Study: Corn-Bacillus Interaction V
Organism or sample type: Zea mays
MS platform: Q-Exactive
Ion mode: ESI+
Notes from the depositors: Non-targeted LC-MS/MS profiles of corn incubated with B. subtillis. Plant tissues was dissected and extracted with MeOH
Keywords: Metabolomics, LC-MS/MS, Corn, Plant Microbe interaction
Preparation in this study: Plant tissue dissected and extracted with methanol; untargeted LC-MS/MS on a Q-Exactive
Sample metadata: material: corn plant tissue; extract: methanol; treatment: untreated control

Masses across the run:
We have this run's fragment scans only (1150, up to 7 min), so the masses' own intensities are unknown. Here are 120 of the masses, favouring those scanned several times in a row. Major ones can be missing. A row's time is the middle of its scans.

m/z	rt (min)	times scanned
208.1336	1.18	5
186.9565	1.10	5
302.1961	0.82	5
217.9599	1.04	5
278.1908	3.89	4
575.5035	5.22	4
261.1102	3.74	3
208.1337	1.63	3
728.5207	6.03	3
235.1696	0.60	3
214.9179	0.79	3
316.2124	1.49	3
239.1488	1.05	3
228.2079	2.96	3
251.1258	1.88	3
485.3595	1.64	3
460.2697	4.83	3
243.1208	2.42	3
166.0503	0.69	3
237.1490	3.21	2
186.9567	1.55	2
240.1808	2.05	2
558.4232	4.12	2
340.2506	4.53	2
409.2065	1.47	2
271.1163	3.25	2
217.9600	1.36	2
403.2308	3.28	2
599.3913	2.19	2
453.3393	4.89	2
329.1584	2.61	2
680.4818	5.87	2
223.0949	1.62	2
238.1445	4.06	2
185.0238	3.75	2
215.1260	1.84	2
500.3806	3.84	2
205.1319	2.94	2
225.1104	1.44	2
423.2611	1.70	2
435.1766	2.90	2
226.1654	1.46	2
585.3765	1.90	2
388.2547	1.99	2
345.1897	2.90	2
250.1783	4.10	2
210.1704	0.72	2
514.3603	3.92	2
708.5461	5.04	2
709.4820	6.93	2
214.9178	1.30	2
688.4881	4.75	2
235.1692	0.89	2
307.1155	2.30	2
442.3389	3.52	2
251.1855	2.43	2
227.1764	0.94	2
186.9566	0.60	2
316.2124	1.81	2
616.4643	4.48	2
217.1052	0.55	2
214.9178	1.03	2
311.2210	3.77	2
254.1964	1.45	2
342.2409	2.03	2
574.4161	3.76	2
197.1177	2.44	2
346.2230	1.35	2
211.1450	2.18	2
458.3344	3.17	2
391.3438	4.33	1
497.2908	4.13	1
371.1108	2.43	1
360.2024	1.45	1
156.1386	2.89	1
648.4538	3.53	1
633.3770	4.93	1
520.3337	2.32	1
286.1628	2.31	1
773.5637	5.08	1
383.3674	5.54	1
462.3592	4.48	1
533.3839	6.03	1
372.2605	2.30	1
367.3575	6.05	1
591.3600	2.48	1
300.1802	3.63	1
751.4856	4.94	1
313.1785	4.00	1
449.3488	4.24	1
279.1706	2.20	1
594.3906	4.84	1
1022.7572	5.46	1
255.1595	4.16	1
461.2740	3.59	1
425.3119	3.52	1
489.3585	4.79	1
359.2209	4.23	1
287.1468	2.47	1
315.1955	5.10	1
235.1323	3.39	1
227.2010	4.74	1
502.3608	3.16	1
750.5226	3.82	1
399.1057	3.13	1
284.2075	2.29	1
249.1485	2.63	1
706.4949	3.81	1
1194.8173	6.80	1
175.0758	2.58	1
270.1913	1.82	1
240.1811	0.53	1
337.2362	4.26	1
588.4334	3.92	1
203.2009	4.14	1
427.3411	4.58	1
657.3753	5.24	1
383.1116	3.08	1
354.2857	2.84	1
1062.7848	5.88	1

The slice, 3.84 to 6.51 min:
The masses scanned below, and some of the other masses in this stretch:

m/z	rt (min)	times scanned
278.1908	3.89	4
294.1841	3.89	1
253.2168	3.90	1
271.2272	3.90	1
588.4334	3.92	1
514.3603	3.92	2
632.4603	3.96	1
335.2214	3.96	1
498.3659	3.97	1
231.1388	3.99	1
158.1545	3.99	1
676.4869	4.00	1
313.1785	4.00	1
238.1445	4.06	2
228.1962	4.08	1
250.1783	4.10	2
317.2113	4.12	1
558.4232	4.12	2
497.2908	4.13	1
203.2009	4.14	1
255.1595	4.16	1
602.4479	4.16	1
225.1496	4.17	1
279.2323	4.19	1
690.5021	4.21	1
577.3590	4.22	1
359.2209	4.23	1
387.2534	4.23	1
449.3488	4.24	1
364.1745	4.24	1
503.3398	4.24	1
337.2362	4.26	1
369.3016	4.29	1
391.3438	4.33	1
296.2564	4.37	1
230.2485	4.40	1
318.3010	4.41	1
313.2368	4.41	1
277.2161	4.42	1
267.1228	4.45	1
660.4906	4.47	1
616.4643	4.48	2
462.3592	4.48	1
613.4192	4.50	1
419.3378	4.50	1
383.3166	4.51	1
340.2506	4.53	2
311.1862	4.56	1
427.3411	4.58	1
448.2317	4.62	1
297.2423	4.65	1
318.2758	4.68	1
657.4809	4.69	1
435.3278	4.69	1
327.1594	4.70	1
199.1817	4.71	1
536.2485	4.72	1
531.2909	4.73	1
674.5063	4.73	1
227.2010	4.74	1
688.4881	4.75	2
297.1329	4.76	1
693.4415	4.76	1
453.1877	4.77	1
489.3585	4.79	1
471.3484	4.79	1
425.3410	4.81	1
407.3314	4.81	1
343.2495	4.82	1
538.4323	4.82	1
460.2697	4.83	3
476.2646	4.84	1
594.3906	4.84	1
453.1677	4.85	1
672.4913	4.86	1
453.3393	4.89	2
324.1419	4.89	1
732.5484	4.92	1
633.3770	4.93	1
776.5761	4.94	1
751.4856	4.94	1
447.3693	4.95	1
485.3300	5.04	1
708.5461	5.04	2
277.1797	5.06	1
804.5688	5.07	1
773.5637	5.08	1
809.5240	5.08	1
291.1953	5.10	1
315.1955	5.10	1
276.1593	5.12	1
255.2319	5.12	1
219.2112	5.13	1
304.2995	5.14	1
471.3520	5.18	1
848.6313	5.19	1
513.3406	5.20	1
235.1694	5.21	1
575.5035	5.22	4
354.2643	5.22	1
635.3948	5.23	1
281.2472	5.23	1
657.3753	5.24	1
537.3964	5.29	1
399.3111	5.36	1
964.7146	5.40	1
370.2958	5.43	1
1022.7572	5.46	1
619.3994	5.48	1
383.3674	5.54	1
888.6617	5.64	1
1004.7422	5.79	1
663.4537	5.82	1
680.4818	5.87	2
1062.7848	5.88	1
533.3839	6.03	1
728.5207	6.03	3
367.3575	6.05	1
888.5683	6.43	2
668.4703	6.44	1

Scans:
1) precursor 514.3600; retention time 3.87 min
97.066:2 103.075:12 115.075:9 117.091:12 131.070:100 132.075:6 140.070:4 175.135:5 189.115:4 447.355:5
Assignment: Ion C24H52NO10+, likely [M+NH4]+ of C24H48O10; structure open. Class: Organooxygen compounds.
Chance of each structure for C24H48O10 [M+NH4]+: CC(O)COC(C)COC(C)COC(C)COC(C)COC(C)COC(C)COC(C)C(=O)O (in silico) (0.13) | CC(O)COC(C)COC(C)COC(C)COC(C)COC(C)COC(C)COCCC(=O)O (0.10) | CC(O)COC(C)COC(C)COC(C)C(=O)OC(C)COC(C)COC(C)COC(C)CO (0.04) | something else (0.73)

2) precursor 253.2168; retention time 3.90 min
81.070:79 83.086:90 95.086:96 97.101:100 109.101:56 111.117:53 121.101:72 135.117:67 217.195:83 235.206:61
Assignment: Ion formula C16H29O2+; adduct and structure open. Class: Fatty Acyls.

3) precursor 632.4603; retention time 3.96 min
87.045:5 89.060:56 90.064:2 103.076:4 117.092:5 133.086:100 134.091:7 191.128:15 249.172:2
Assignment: Ion C30H66NO12+, likely [M+NH4]+ of C30H62O12; structure open. Class: Organooxygen compounds.
Chance of each structure for C30H62O12 [M+NH4]+: CC(CO)OCC(C)OCC(C)OCC(C)OCC(C)OCC(C)OCC(C)OCC(C)OCCOCCOCCO (in silico) (0.10) | something else (0.90)

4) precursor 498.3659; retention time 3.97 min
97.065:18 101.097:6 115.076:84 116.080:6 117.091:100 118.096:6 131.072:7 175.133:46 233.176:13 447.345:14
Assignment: Ion C24H52NO9+, likely [M+NH4]+ of C24H48O9; structure open.

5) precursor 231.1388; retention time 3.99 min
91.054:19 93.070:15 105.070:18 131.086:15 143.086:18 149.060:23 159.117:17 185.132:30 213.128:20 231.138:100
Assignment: Ion formula C15H19O2+; adduct and structure open.

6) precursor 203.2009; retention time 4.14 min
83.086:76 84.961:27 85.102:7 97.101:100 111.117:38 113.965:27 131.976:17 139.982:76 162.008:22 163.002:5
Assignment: Ion C12H27O2+, likely [M+H]+ of C12H26O2; structure open. Class: Fatty Acyls.

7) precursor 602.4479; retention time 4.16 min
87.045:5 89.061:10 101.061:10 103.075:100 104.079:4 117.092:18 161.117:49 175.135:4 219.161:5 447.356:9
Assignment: Ion C29H64NO11+, likely [M+NH4]+ of C29H60O11; structure open. Class: Organooxygen compounds.
Chance of each structure for C29H60O11 [M+NH4]+: CC(O)COC(C)COC(C)COC(C)COC(C)COC(C)COC(C)COC(C)COC(C)COCCO (in silico) (0.12) | CCOCC(O)COC(C)COC(C)COC(C)COC(C)COC(C)COC(C)COC(C)COC(C)CO (0.05) | CC(CO)OCC(C)OCC(C)OCC(C)OCC(C)OCC(C)OCC(C)OCC(C)OCC(C)OCCO (in silico) (0.04) | something else (0.79)

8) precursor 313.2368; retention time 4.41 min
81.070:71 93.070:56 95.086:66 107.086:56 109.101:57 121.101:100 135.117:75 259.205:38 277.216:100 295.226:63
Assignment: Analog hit: 8-hydroxy-8-(3-octyloxiran-2-yl)octanoic acid | CCCCCCCCC1OC1C(O)CCCCCCC(=O)O | [M+H]+ | delta -2.0157 | -H2. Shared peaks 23, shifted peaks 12. Formula C18H32O4, [M+H]+. Reads as two fewer hydrogens (one more ring or double bond). The scaffold is a hypothesis.

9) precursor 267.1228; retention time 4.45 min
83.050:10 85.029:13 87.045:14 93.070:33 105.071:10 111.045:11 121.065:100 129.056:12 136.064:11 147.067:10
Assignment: Ion formula C14H19O5+; adduct and structure open.

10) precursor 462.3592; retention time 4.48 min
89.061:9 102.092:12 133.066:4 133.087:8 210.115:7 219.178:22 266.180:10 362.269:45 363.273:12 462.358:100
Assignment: Ion C28H48NO4+, likely [M+H]+ of C28H47NO4; structure open.
Chance of each structure for C28H47NO4 [M+H]+: CC(C)(C)c1cc(CCC(=O)OCCN2C(C)(C)CC(O)CC2(C)C)cc(C(C)(C)C)c1O (in silico) (0.18) | CC(C)(C)c1cc(CCC(=O)OC2CC(C)(C)N(CCO)C(C)(C)C2)cc(C(C)(C)C)c1O (0.06) | CCCCc1cc(CCC(=O)OCCN2C(C)(C)CC(O)CC2(C)C)cc(CCCC)c1O (0.05) | something else (0.71)

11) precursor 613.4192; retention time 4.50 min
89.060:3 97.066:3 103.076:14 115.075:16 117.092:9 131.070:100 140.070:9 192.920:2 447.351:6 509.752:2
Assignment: Ion C30H61O12+, likely [M+H]+ of C30H60O12; structure open.
Chance of each structure for C30H60O12 [M+H]+: CC(O)COC(C)COC(C)COC(C)COC(C)COC(C)COC(C)COC(C)COC(C)COC(C)C(=O)O (in silico) (0.14) | CC(O)COC(C)COC(C)COC(C)COC(C)COC(C)COC(C)COC(C)COC(C)COCCC(=O)O (0.12) | something else (0.74)

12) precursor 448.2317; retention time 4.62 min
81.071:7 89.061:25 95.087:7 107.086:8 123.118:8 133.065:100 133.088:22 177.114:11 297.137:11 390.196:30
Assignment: Ion formula C24H34NO7+; adduct and structure open. This scan alone may not settle the call.

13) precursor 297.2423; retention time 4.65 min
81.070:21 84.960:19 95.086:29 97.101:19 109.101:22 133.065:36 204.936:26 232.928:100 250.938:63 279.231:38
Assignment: Precursor loses H2O to 279.231. Ion formula C18H33O3+; adduct and structure open. Some main peaks are unassigned, so the spectrum may be mixed.

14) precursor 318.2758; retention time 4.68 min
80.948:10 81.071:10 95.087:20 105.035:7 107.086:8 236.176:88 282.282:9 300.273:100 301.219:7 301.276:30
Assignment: Small ions: 107.086 C8H11+, 95.087 C7H11+, 81.071 C6H9+. No formula scored well. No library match.

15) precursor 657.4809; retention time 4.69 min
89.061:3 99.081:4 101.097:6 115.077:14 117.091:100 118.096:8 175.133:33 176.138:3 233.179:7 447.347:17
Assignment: [M+H]+ of C33H68O12, probably PPG (11), CC(O)COC(C)COC(C)COC(C)COC(C)COC(C)COC(C)COC(C)COC(C)COC(C)COC(C)CO. Class: Organooxygen compounds.
Chance of each structure for C33H68O12 [M+H]+: PPG (11), CC(O)COC(C)COC(C)COC(C)COC(C)COC(C)COC(C)COC(C)COC(C)COC(C)COC(C)CO (0.88) | something else (0.12)

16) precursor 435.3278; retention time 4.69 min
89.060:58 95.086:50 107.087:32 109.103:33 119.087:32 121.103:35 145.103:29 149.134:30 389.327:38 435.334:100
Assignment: Small ions: 119.087 C9H11+, 107.087 C8H11+, 95.086 C7H11+, 89.060 C4H9O2+. Commonly read as 89.060 (polyethylene glycol unit), though other structures fit. No formula scored well. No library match.

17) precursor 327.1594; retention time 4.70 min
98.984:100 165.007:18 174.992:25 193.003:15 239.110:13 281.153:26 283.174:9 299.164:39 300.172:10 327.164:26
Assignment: Precursor loses CO to 299.164, CH2O2 to 281.153. Best ion formula, uncertain: C20H23O4+. Some main peaks are unassigned, so the spectrum may be mixed.

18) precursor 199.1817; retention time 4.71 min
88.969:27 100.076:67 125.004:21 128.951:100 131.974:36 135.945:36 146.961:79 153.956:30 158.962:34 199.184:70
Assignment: No formula scored well. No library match.

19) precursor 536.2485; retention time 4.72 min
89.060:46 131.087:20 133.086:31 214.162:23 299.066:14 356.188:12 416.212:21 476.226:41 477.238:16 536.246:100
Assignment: Precursor loses C2H4O2 to 476.226. Small ions: 89.060 C4H9O2+. Commonly read as 89.060 (polyethylene glycol unit), though other structures fit. No formula scored well. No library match.

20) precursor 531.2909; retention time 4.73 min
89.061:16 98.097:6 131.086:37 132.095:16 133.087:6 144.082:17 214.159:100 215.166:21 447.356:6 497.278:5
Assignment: Small ions: 131.086 C10H11+, 98.097 C6H12N+, 89.061 C4H9O2+. Commonly read as 89.061 (polyethylene glycol unit), though other structures fit. No formula scored well. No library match.

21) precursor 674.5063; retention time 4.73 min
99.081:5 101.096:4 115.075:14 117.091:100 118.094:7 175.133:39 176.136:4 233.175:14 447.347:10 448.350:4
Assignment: Appears at about the same time as scan 15, and together they fit one molecule, C33H68O12, as [M+H]+ there and [M+NH4]+ here. [M+NH4]+ of C33H68O12, probably PPG (11), CC(O)COC(C)COC(C)COC(C)COC(C)COC(C)COC(C)COC(C)COC(C)COC(C)COC(C)CO. Class: Organooxygen compounds.
Chance of each structure for C33H68O12 [M+NH4]+: PPG (11), CC(O)COC(C)COC(C)COC(C)COC(C)COC(C)COC(C)COC(C)COC(C)COC(C)COC(C)CO (0.71) | something else (0.29)

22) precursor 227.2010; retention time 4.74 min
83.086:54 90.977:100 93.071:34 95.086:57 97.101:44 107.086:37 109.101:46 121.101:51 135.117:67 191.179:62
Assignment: Precursor loses 2 H2O to 191.179. Ion C14H27O2+, likely [M+H]+ of C14H26O2; structure open.

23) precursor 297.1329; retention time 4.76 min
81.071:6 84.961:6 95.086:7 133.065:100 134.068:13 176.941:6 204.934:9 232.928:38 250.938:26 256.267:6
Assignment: Ion C15H21O6+, likely [M+H]+ of C15H20O6; structure open.

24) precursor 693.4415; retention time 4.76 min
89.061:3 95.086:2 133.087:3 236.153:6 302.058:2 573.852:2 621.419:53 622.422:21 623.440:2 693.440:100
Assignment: Ion C33H66NaO13+, likely [M+Na]+ of C33H66O13; structure open. This ion alone may not settle the call.

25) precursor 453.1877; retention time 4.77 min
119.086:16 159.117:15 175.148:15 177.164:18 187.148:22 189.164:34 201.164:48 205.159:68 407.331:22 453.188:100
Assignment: Best ion formula, uncertain: C24H30NaO7+. This ion alone may not settle the call.

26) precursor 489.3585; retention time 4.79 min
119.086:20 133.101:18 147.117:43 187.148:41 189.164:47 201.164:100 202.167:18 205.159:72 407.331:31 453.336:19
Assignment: euscaphic acid, C30H48O5, [M+H]+, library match (level 2). SMILES CC1CCC2(C(=O)O)CCC3(C)C(=CCC4C5(C)CC(O)C(O)C(C)(C)C5CCC43C)C2C1(C)O Alternative with the same formula: arjunic acid (CC1(C)CCC2(C(=O)O)CCC3(C)C(=CCC4C5(C)CC(O)C(O)C(C)(C)C5CCC43C)C2C1O). (Lipids and lipid-like molecules / Prenol lipids)

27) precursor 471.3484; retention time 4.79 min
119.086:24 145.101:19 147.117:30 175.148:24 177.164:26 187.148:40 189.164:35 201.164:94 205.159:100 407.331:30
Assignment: Comes out with scan 26, and the two masses fit one molecule, C30H48O5, as [M+H]+ there and [M+H-H2O]+ here. The ion is then C30H47O4+.

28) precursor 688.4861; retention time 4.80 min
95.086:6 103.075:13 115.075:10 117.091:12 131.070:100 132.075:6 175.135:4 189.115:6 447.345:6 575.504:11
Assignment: Elutes with scan 24, and the two masses fit one molecule, C33H66O13, as [M+Na]+ there and [M+NH4]+ here. So this ion is probably C33H70NO13+.
Chance of each structure for C33H66O13 [M+NH4]+: CC(O)COC(C)COC(C)COC(C)COC(C)COC(C)COC(C)COC(C)COC(C)COC(C)COC(C)C(=O)O (in silico) (0.10) | CC(O)COC(C)COC(C)COC(C)COC(C)COC(C)COC(C)COC(C)COC(C)COC(C)COCCC(=O)O (0.05) | something else (0.85)

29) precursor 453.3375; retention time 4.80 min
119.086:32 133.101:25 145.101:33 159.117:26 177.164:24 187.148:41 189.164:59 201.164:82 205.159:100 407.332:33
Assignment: Ion formula C30H45O3+; adduct and structure open. Class: Prenol lipids.

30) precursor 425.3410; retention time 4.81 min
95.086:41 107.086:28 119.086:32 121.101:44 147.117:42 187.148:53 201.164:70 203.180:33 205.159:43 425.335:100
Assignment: Small ions: 147.117 C11H15+, 121.101 C9H13+, 119.086 C9H11+, 107.086 C8H11+, 95.086 C7H11+. No formula scored well. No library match.

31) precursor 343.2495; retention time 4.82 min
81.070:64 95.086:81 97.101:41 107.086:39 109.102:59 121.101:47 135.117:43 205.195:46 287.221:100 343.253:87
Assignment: Small ions: 135.117 C10H15+, 121.101 C9H13+, 109.102 C8H13+, 95.086 C7H11+, 81.070 C6H9+. Tentative formulas, best first: C19H35O5+ 0.32. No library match. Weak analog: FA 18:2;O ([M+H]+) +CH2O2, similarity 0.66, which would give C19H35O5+.

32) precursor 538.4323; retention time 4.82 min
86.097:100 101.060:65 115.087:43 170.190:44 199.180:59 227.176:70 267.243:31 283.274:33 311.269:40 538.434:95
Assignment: Small ions: 170.190 C11H24N+, 115.087 C5H11N2O+, 86.097 C5H12N+. Commonly read as 86.097 (leucine or isoleucine immonium), though other structures fit. No formula scored well. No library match.

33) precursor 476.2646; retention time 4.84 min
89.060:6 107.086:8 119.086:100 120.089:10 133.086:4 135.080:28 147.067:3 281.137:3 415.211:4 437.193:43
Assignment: Small ions: 119.086 C9H11+, 107.086 C8H11+, 89.060 C4H9O2+. No formula scored well. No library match.

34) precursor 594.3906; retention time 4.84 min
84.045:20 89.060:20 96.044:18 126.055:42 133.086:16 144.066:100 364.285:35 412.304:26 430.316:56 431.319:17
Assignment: Ion C29H56NO11+, likely [M+H]+ of C29H55NO11; structure open.

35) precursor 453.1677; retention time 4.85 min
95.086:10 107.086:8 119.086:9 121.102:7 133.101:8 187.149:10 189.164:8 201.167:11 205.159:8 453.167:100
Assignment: Small ions: 133.101 C10H13+, 121.102 C9H13+, 119.086 C9H11+, 107.086 C8H11+, 95.086 C7H11+. No formula scored well. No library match.

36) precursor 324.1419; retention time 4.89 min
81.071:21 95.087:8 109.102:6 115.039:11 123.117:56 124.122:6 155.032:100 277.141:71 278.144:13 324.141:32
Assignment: Ion C14H23NNaO6+, likely [M+Na]+ of C14H23NO6; structure open. Class: Fatty Acyls.

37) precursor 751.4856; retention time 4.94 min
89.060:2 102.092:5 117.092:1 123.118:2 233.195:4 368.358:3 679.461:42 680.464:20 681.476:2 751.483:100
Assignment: Best ion formula, uncertain: C36H72NaO14+. This ion alone may not settle the call.

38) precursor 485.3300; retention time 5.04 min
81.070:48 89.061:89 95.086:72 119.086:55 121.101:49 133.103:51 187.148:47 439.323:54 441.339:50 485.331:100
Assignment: Precursor loses CO2 to 441.339, CH2O2 to 439.323. Small ions: 121.101 C9H13+, 119.086 C9H11+, 95.086 C7H11+, 89.061 C4H9O2+, 81.070 C6H9+. Commonly read as 89.061 (polyethylene glycol unit), though other structures fit. No formula scored well. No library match.

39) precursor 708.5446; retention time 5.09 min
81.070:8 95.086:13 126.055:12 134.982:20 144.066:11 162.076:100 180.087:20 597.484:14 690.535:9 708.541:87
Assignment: Ion C41H74NO8+, likely [M+H]+ of C41H73NO8; structure open. Class: Prenol lipids.

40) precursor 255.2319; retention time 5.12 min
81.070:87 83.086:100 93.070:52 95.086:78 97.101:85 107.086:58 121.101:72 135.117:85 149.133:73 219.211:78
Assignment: Ion formula C16H31O2+; adduct and structure open. Class: Fatty Acyls.

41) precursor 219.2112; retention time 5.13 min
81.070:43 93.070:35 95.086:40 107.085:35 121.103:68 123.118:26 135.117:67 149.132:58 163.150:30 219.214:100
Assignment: Small ions: 149.132 C11H17+, 135.117 C10H15+, 95.086 C7H11+, 93.070 C7H9+, 81.070 C6H9+. No formula scored well. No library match.

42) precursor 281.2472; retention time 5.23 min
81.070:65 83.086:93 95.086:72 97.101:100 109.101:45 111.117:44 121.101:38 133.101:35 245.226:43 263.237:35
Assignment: Ion formula C18H33O2+; adduct and structure open. Class: Fatty Acyls.

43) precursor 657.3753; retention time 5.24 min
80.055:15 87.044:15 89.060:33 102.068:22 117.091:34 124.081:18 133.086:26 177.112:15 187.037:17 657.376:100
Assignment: Ion C39H54NaO7+, likely [M+Na]+ of C39H54O7; structure open.

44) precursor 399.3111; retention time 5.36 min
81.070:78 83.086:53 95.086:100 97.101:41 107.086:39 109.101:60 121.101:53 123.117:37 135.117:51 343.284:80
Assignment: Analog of MG 18:2; mass difference +44.0262, +C2H4O. 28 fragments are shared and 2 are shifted. That gives C23H42O5 ([M+H]+). The formula is firmer than the structure.

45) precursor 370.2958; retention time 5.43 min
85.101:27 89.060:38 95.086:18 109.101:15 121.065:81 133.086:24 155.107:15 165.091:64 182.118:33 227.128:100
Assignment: Ion formula C21H40NO4+; adduct and structure open. Class: Phenol ethers.

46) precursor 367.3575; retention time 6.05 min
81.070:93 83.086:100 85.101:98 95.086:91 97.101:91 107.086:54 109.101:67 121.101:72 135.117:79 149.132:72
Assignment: Ion formula C24H47O2+; adduct and structure open. Class: Fatty Acyls.

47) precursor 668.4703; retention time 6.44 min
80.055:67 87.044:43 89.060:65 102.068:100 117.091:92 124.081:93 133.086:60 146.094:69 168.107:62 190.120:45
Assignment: Small ions: 89.060 C4H9O2+, 87.044 C4H7O2+. Commonly read as 89.060 (polyethylene glycol unit), though other structures fit. No formula scored well. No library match.

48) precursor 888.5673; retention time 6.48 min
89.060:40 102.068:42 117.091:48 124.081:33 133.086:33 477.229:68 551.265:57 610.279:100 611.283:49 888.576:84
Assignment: Best ion formula, uncertain: C55H75N4O6+. What was isolated is the M+1 isotope of that ion.

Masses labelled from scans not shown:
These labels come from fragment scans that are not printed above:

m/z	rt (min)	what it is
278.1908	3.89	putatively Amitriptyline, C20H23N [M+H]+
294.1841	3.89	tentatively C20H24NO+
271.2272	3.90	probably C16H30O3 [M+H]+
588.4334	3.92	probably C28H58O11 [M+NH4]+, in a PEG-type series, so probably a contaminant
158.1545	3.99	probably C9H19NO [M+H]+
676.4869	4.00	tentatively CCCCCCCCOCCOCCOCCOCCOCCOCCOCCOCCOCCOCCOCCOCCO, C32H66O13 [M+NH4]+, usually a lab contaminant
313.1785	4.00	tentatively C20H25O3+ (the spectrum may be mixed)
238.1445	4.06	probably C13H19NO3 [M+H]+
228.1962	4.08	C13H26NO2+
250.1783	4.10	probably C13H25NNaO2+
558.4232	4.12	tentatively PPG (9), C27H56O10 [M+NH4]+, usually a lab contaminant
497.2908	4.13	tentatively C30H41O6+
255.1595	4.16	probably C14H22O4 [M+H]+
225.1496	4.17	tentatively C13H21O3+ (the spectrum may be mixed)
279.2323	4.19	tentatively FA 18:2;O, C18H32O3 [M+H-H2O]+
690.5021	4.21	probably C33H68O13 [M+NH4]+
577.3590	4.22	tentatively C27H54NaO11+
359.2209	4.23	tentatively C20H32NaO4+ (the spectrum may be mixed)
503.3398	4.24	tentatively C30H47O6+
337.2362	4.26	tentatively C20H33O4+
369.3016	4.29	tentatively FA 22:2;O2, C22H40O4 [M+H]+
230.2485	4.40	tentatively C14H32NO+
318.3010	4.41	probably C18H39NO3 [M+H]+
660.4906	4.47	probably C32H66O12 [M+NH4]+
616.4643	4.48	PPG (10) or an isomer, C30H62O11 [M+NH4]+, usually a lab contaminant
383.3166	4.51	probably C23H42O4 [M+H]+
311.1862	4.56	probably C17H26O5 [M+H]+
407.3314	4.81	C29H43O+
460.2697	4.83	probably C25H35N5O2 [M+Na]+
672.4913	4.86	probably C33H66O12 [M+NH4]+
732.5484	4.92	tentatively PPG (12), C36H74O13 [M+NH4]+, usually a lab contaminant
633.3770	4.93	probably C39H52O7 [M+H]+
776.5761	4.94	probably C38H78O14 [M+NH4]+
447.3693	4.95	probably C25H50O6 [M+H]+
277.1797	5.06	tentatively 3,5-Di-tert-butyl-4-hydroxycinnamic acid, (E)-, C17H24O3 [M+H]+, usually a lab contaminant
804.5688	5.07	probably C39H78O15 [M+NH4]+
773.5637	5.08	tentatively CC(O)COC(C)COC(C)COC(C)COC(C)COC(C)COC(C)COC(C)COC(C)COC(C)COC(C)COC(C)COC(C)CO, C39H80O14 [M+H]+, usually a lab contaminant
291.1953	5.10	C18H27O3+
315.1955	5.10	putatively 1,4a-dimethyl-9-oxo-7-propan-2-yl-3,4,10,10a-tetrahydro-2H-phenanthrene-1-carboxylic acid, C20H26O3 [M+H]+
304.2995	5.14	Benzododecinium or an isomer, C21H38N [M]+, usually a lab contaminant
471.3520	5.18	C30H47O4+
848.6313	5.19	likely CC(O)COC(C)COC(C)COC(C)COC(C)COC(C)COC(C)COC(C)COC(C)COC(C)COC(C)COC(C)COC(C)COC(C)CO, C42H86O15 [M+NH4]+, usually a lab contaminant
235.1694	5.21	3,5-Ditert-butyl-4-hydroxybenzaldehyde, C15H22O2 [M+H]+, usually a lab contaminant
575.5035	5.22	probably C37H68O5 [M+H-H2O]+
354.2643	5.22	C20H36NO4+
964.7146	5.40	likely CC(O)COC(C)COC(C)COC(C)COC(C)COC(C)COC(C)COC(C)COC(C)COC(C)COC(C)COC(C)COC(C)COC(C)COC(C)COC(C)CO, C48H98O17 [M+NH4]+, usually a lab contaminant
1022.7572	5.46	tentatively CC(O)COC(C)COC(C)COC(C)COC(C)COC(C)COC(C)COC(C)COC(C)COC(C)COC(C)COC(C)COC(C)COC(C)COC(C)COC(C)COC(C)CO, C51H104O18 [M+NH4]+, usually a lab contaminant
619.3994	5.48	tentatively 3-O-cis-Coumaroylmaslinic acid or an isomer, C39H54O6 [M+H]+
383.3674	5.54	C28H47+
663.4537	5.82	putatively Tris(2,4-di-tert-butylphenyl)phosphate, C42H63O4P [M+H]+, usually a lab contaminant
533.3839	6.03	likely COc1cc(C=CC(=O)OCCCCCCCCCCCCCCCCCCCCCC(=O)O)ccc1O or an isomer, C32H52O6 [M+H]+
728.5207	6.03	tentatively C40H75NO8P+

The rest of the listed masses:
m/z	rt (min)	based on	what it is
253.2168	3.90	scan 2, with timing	probably [M+H-H2O]+ of the molecule that gives 271.2272 (C16H30O3)
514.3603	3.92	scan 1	probably C24H48O10 [M+NH4]+
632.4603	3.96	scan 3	probably C30H62O12 [M+NH4]+, in a PEG-type series, so probably a contaminant
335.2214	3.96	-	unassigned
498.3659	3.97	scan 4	probably C24H48O9 [M+NH4]+
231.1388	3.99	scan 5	C15H19O2+
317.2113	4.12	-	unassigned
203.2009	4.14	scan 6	probably C12H26O2 [M+H]+
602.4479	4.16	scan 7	probably C29H60O11 [M+NH4]+
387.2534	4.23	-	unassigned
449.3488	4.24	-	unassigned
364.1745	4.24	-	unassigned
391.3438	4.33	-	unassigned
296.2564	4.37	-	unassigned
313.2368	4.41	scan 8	probably C18H32O4 [M+H]+
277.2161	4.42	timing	probably [M+H-2H2O]+ of the molecule that gives 313.2368 (C18H32O4)
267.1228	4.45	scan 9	C14H19O5+
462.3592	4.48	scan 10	probably C28H47NO4 [M+H]+
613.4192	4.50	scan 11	probably C30H60O12 [M+H]+
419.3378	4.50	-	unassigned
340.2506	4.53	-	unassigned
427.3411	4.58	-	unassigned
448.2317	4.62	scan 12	probably C24H34NO7+
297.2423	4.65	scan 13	probably C18H33O3+ (the spectrum may be mixed)
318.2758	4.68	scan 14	unassigned
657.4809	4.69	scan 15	likely PPG (11), C33H68O12 [M+H]+, usually a lab contaminant
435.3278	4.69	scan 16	unassigned
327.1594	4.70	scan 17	tentatively C20H23O4+ (the spectrum may be mixed)
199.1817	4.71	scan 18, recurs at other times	unassigned (perhaps background, or a peak's tail)
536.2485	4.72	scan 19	unassigned
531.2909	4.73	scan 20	unassigned
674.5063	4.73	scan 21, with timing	probably [M+NH4]+ of the molecule that gives 657.4809 (likely PPG (11)), usually a lab contaminant
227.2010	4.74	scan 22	probably C14H26O2 [M+H]+
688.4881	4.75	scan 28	probably C33H66O13 [M+NH4]+
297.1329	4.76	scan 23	probably C15H20O6 [M+H]+
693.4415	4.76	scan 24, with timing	probably [M+Na]+ of the molecule that gives 688.4881 (C33H66O13)
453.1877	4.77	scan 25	tentatively C24H30NaO7+
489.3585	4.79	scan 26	putatively euscaphic acid or an isomer, C30H48O5 [M+H]+
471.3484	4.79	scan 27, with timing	probably [M+H-H2O]+ of the molecule that gives 489.3585 (putatively euscaphic acid or an isomer)
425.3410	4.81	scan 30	unassigned
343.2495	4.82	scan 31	unassigned
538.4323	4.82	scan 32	unassigned
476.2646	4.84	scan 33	unassigned
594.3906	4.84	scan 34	probably C29H55NO11 [M+H]+
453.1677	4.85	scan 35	unassigned
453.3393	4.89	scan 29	C30H45O3+
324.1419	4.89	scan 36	probably C14H23NO6 [M+Na]+
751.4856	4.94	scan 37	tentatively C36H72NaO14+
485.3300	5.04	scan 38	unassigned
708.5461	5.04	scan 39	probably C41H73NO8 [M+H]+
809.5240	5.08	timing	probably [M+Na]+ of the molecule that gives 804.5688 (C39H78O15)
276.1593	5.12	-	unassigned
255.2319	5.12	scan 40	C16H31O2+
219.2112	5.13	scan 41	unassigned
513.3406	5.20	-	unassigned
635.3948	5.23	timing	probably [M+H]+ of the molecule that gives 657.3753 (C39H54O7)
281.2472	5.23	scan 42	C18H33O2+
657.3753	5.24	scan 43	probably C39H54O7 [M+Na]+
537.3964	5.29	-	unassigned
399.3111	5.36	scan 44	probably C23H42O5 [M+H]+
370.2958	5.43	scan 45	C21H40NO4+
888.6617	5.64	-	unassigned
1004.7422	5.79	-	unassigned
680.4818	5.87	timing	probably [M+NH4]+ of the molecule that gives 663.4537 (putatively Tris(2,4-di-tert-butylphenyl)phosphate), usually a lab contaminant
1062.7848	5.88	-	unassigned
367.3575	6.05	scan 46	C24H47O2+
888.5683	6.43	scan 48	perhaps an isotope peak of C55H75N4O6+
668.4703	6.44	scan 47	unassigned

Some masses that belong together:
- At 3.90 min, 2 masses probably come from one molecule, C16H30O3: 271.2272 [M+H]+ and 253.2168 [M+H-H2O]+.
- At 4.41 min, 2 masses probably come from one molecule, C18H32O4: 313.2368 [M+H]+ and 277.2161 [M+H-2H2O]+.
- At 4.69 min, 2 masses probably come from one molecule, likely PPG (11) (C33H68O12), usually a lab contaminant: 657.4809 [M+H]+ and 674.5063 [M+NH4]+.
- At 4.75 min, 2 masses probably come from one molecule, C33H66O13: 688.4881 [M+NH4]+ and 693.4415 [M+Na]+.
- At 4.79 min, 2 masses probably come from one molecule, putatively euscaphic acid or an isomer (C30H48O5): 489.3585 [M+H]+ and 471.3484 [M+H-H2O]+.
- At 5.07 min, 2 masses probably come from one molecule, C39H78O15: 804.5688 [M+NH4]+ and 809.5240 [M+Na]+.
- At 5.24 min, 2 masses probably come from one molecule, C39H54O7: 657.3753 [M+Na]+ and 635.3948 [M+H]+.
- At 5.82 min, 2 masses probably come from one molecule, putatively Tris(2,4-di-tert-butylphenyl)phosphate (C42H63O4P), usually a lab contaminant: 663.4537 [M+H]+ and 680.4818 [M+NH4]+.